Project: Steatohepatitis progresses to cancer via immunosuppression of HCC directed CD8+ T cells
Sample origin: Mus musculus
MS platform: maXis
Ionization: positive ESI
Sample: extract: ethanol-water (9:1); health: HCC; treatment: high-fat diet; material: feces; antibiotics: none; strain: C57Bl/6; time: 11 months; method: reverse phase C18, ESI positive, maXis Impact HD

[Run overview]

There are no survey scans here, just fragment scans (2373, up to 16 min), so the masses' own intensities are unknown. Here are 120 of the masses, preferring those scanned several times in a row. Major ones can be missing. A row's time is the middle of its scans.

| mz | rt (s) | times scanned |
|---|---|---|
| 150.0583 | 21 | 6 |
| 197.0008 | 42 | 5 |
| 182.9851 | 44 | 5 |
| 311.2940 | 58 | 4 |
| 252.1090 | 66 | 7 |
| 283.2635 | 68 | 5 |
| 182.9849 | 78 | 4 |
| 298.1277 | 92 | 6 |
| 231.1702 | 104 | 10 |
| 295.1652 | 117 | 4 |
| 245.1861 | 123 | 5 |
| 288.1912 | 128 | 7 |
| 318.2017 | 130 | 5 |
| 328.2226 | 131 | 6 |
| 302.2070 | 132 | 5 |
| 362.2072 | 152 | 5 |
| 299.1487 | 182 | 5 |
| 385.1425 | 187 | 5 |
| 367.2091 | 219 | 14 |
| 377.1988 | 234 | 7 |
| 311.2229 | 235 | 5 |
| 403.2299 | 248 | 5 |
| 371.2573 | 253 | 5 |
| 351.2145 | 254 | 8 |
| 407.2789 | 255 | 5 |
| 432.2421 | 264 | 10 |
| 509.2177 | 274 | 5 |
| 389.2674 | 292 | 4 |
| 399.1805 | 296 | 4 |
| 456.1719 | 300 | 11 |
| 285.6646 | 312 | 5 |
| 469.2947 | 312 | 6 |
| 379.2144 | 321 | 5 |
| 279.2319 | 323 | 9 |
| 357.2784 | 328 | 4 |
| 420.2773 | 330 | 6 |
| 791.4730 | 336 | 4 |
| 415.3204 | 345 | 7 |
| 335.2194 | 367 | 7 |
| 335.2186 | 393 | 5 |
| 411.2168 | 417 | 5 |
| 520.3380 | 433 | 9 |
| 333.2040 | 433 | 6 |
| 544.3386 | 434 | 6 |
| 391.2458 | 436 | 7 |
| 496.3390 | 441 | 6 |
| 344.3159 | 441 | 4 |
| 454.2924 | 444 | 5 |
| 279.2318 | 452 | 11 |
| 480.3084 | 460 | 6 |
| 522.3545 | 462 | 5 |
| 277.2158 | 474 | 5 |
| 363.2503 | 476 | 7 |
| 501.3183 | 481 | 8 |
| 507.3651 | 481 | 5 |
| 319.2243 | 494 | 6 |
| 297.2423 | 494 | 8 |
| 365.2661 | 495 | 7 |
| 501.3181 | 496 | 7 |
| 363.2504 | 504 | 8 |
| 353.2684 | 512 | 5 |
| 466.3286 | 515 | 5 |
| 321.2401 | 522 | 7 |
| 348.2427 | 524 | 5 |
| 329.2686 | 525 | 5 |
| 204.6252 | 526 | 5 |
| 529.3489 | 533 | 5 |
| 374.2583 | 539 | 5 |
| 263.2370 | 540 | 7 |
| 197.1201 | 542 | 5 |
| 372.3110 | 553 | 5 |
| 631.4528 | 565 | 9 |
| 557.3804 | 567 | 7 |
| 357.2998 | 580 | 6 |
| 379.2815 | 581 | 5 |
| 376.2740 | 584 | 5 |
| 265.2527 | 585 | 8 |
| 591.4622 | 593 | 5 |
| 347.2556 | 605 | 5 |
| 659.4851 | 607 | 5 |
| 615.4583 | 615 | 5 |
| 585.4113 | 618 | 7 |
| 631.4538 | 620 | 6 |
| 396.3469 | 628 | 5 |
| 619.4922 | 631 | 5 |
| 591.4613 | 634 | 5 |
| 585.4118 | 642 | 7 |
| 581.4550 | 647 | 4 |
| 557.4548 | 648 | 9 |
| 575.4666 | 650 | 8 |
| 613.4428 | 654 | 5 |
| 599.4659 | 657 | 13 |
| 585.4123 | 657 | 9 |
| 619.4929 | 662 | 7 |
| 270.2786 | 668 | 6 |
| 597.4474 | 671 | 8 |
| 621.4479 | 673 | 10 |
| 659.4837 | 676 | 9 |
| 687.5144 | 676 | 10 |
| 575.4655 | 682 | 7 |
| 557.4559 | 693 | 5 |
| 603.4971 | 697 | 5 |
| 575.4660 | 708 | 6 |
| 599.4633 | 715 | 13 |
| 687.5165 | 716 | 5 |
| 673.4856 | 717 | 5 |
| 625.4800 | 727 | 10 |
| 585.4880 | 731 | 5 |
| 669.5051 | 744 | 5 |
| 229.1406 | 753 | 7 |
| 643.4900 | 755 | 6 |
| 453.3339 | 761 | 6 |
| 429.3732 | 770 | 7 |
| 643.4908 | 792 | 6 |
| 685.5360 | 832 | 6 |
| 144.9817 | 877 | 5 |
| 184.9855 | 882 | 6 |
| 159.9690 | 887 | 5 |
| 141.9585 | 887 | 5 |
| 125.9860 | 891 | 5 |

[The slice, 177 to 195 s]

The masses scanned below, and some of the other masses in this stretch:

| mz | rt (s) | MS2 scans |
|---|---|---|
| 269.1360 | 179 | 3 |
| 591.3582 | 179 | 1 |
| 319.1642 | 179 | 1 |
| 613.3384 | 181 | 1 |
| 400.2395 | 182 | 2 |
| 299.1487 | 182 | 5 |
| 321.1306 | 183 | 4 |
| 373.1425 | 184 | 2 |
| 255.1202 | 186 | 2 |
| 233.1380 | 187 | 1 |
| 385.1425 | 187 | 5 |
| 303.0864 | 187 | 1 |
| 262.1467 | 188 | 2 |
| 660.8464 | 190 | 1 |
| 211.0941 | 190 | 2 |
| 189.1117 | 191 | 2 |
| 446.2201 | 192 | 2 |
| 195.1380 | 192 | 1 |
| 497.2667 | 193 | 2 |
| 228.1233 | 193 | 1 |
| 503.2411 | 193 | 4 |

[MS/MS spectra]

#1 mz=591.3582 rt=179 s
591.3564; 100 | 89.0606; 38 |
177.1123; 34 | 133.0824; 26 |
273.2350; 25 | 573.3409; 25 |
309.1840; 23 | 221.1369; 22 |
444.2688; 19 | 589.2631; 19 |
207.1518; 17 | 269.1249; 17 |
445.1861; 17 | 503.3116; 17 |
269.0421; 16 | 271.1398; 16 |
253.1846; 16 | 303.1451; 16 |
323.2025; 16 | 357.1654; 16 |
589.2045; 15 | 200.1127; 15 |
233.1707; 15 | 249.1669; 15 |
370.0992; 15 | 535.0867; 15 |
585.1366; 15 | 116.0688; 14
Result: Tentative composition C26H55O14+. A better scan would help confirm this.

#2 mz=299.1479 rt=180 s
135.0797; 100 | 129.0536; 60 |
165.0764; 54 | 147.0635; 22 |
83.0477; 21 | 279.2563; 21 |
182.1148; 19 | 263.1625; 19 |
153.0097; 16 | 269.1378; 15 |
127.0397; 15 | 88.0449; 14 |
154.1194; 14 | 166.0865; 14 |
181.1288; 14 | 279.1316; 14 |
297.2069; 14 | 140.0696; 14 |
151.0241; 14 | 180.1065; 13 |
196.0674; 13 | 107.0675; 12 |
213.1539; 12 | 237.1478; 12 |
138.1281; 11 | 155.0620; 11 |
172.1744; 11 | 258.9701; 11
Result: Tentative composition C15H23O6+. A better scan would help confirm this.

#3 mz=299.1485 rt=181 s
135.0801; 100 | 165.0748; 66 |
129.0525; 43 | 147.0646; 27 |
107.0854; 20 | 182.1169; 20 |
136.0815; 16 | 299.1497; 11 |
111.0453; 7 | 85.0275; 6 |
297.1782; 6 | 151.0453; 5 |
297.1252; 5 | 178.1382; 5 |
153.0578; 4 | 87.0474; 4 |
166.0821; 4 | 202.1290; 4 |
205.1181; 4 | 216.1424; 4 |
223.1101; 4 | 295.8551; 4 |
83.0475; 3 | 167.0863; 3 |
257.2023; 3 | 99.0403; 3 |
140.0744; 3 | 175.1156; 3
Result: C15H23O6+; most likely C15H22O6 as [M+H]+. No structure assigned. (p = 0.81).
Peak assignments:
299.1497 precursor
165.0748 C6H13O5+ loss of C9H10O
147.0646 C6H11O4+ loss of C9H12O2
135.0801 C9H11O+ loss of C6H12O5
107.0854 C8H11+ loss of C7H12O6
85.0275 C4H5O2+

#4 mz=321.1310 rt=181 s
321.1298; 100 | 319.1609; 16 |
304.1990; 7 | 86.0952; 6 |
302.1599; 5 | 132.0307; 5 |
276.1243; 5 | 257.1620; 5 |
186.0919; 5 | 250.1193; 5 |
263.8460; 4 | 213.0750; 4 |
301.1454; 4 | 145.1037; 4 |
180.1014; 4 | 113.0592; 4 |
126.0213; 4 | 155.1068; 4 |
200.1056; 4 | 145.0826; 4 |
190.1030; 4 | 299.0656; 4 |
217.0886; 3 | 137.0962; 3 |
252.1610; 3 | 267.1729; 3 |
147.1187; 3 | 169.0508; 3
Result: Appears at about the same time as scan 3, and together they fit one molecule, C15H22O6, as [M+H]+ there and [M+Na]+ here. Without that clue: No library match. No confident formula. Small ions: 169.0508 C9H5N4+, 155.1068 C9H15O2+, 137.0962 C9H13O+, 113.0592 C6H9O2+.

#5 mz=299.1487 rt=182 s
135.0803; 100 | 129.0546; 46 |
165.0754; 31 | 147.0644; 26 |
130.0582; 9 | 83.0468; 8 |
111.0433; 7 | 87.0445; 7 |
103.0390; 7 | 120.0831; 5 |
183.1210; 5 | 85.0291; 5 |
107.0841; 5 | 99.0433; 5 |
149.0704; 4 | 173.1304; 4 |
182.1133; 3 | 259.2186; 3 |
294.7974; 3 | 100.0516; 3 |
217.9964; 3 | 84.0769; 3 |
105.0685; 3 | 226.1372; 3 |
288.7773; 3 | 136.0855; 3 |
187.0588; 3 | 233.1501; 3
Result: C15H23O6+; most likely C15H22O6 as [M+H]+. No structure assigned. (p = 0.87).
Peak assignments:
165.0754 C6H13O5+ loss of C9H10O
147.0644 C6H11O4+ loss of C9H12O2
135.0803 C9H11O+ loss of C6H12O5
129.0546 C6H9O3+ loss of C9H14O3
111.0433 C6H7O2+ loss of C9H16O4
103.0390 C4H7O3+ loss of C11H16O3
99.0433 C5H7O2+
87.0445 C4H7O2+
85.0291 C4H5O2+
Structure candidates for C15H22O6 [M+H]+, most likely first:
Cc1ccc(C2OC(CO)C(O)C(C(O)CO)O2)cc1C 0.07
CCC1(c2ccccc2)OC(C(O)CO)C(C(O)CO)O1 0.03
none of these 0.90

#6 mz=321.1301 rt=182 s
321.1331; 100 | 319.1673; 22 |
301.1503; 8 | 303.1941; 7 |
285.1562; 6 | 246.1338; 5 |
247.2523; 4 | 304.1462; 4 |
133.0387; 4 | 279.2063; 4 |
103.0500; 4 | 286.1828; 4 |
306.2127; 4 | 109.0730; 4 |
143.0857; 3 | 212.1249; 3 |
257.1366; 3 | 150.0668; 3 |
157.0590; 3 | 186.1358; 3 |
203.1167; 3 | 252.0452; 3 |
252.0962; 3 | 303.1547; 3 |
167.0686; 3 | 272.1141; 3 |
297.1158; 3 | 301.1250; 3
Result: Elutes with scan 3, and the two masses fit one molecule, C15H22O6, as [M+H]+ there and [M+Na]+ here. Without that clue: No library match. No confident formula. Small ions: 143.0857 C11H11+, 103.0500 C3H7N2O2+.

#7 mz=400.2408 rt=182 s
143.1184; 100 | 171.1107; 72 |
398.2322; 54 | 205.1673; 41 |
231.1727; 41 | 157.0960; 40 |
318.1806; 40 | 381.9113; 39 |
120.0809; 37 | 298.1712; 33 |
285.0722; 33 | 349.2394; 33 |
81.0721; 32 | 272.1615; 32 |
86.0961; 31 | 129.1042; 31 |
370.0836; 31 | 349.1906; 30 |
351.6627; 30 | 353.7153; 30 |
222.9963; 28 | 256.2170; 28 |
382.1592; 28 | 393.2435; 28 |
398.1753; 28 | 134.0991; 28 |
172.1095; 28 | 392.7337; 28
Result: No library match. No confident formula. Small ions: 120.0809 C8H10N+, 86.0961 C5H12N+. Often a marker: 120.0809 (phenylalanine immonium), 86.0961 (leucine or isoleucine immonium); isomers are possible.

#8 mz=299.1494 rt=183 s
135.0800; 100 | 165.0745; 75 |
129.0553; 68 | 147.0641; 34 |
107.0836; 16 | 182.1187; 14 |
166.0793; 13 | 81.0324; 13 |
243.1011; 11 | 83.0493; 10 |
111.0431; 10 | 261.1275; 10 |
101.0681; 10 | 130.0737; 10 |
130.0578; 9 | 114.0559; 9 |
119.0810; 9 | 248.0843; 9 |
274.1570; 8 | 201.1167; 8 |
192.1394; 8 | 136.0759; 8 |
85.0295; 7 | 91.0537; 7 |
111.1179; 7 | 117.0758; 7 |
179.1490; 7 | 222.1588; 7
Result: C15H23O6+; most likely C15H22O6 as [M+H]+. No structure assigned. A better scan would help confirm this. (p = 0.86).
Peak assignments:
147.0641 C6H11O4+ loss of C9H12O2
135.0800 C9H11O+ loss of C6H12O5
129.0553 C6H9O3+ loss of C9H14O3
111.0431 C6H7O2+ loss of C9H16O4
91.0537 C7H7+
83.0493 C5H7O+
81.0324 C5H5O+

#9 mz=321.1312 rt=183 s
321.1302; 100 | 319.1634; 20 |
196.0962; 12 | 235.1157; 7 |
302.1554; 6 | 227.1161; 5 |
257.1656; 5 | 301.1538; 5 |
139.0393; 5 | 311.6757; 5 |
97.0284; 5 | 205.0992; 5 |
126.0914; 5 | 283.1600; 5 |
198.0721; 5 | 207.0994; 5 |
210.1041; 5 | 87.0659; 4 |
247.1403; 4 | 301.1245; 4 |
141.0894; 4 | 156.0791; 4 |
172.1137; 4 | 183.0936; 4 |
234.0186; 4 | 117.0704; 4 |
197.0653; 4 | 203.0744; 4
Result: Elutes with scan 3, and together they fit one molecule, C15H22O6, as [M+H]+ there and [M+Na]+ here. From this scan alone: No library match. No confident formula. Neutral losses: HF to 301.1245. Small ions: 126.0914 C7H12NO+, 97.0284 C5H5O2+.

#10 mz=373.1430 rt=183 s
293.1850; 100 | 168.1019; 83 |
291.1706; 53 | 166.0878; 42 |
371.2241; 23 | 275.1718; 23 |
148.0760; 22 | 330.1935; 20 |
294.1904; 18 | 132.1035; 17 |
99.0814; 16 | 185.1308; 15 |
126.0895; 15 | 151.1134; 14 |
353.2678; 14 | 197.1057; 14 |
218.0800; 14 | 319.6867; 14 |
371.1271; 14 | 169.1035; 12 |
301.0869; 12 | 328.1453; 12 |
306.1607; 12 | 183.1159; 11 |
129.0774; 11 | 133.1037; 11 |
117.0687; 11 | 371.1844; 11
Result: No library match. No confident formula. Neutral losses: SO3 to 293.1850. Small ions: 168.1019 C9H14NO2+.

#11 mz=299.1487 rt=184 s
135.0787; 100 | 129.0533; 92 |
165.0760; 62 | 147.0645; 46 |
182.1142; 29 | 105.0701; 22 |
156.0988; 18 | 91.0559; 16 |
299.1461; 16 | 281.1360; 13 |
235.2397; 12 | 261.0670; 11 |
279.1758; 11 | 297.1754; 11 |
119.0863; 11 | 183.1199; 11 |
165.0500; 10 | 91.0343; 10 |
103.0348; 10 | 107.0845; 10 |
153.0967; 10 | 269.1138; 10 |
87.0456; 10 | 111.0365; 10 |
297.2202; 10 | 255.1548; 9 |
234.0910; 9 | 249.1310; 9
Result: Tentative composition C15H23O6+.

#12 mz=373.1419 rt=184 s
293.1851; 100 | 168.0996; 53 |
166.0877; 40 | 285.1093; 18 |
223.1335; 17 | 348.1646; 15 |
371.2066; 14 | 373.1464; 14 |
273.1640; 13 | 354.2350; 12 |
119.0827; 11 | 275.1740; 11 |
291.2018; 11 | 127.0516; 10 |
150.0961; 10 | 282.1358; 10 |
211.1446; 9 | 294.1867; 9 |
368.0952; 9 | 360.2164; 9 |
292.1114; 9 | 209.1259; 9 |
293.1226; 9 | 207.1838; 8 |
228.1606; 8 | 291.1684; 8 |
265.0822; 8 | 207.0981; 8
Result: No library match. No confident formula. Neutral losses: SO3 to 293.1851.

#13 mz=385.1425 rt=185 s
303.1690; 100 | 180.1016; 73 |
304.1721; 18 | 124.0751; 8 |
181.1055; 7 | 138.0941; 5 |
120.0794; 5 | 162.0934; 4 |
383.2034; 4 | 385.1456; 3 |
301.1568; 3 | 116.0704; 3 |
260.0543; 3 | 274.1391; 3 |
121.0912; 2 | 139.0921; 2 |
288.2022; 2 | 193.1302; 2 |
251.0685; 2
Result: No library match. Candidate ion formulas, none certain: C17H25N2O6S+, score 0.12. Small ions: 124.0751 C7H10NO+.

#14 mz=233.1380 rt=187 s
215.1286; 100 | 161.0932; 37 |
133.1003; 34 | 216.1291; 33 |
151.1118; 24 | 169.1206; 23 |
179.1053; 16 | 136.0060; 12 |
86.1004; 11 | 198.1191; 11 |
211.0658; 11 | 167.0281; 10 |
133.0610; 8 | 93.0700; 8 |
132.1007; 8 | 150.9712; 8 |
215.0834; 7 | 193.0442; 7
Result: C11H21O5+; most likely C11H20O5 as [M+H]+. No structure assigned.

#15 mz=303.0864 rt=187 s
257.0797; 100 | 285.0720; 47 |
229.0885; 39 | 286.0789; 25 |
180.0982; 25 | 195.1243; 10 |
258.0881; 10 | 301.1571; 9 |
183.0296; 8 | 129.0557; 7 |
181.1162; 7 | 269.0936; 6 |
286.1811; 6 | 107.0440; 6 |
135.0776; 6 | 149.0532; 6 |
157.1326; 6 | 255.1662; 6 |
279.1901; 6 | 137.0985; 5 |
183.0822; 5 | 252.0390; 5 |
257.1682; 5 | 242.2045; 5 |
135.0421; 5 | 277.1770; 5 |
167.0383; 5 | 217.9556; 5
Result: Ion formula C16H15O6+; adduct and structure open.

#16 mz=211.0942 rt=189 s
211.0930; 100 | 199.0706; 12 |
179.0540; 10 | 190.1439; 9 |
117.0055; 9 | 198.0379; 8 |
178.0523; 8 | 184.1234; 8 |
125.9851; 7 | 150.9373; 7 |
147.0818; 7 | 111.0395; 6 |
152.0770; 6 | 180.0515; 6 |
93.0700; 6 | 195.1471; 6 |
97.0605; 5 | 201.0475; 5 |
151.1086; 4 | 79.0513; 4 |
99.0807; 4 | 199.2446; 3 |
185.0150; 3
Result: Ion formula C9H16NaO4+; adduct and structure open. This ion alone may not settle the call.

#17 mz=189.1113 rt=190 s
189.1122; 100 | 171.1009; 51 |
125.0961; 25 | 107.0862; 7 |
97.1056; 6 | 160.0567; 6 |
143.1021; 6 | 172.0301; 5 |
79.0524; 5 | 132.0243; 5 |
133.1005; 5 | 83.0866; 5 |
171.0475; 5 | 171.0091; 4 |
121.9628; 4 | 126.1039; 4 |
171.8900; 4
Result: C9H17O4+; most likely C9H16O4 as [M+H]+. No structure assigned. A better scan would help confirm this. (p = 0.85).
Peak assignments:
189.1122 precursor
171.1009 C9H15O3+ loss of H2O
125.0961 C8H13O+ loss of CH2O2 + H2O
107.0862 C8H11+
Structure candidates for C9H16O4 [M+H]+, most likely first:
Azelaic acid, O=C(O)CCCCCCCC(=O)O 0.33
none of these 0.67

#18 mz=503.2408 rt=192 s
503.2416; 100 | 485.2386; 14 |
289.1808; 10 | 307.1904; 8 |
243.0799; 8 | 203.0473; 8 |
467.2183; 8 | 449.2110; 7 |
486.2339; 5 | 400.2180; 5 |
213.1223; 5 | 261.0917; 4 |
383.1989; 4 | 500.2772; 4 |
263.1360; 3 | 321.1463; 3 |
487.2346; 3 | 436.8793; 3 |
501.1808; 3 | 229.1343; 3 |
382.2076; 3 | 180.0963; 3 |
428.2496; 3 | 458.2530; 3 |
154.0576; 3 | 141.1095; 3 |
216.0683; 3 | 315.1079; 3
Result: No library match. No confident formula. Neutral losses: 2 H2O to 467.2183.

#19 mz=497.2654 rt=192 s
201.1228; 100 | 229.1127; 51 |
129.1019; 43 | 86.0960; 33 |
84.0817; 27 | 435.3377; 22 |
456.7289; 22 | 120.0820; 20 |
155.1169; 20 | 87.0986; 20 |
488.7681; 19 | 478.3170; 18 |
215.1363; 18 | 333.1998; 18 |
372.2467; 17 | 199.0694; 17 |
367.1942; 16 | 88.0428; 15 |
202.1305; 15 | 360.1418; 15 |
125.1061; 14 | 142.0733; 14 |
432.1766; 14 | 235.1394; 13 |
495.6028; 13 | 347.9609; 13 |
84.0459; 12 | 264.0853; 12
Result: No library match. No confident formula. Small ions: 129.1019 C6H13N2O+, 86.0960 C5H12N+. Often a marker: 86.0960 (leucine or isoleucine immonium); isomers are possible.

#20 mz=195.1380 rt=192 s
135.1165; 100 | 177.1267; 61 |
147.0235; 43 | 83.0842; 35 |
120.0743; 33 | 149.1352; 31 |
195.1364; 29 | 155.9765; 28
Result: C12H19O2+; most likely C12H18O2 as [M+H]+. No structure assigned.

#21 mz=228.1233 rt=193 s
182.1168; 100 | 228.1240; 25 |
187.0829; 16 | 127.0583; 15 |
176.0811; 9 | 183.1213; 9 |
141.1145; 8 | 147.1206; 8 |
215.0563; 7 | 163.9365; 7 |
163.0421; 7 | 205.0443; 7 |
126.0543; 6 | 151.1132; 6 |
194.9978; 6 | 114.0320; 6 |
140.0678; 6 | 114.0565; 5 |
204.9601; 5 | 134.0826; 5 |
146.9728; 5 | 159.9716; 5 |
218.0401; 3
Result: Tentative composition C11H18NO4+. (p = 0.61). Likely class: Carboxylic acids and derivatives.
Peak assignments:
228.1240 precursor
182.1168 C10H16NO2+ loss of CH2O2
126.0543 C6H8NO2+ loss of C5H10O2

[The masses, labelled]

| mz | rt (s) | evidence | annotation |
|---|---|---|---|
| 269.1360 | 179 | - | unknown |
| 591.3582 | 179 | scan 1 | tentatively C26H55O14+, in a PEG-type series, so probably a contaminant |
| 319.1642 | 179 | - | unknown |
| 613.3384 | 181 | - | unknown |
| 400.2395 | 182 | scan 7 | unknown |
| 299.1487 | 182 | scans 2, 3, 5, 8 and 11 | probably C15H22O6 [M+H]+ |
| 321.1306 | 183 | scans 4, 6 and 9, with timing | probably [M+Na]+ of the molecule that gives 299.1487 (C15H22O6) |
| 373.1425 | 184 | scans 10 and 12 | unknown |
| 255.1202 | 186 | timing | probably [M+Na]+ of the molecule that gives 233.1380 (C11H20O5) |
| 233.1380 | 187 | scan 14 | probably C11H20O5 [M+H]+ |
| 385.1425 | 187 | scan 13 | unknown |
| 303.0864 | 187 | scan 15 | probably C16H15O6+ |
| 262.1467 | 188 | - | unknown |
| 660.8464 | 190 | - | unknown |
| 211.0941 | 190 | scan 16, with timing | probably [M+Na]+ of the molecule that gives 189.1117 (C9H16O4) |
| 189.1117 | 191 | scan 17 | probably C9H16O4 [M+H]+ |
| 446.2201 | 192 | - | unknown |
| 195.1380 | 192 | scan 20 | probably C12H18O2 [M+H]+ |
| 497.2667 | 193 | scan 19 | unknown |
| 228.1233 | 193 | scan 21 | tentatively C11H18NO4+ |
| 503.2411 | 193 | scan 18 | unknown |

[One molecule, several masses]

- At 182 s, 2 masses probably come from one molecule, C15H22O6: 299.1487 [M+H]+ and 321.1306 [M+Na]+.
- At 187 s, 2 masses probably come from one molecule, C11H20O5: 233.1380 [M+H]+ and 255.1202 [M+Na]+.
- At 191 s, 2 masses probably come from one molecule, C9H16O4: 189.1117 [M+H]+ and 211.0941 [M+Na]+.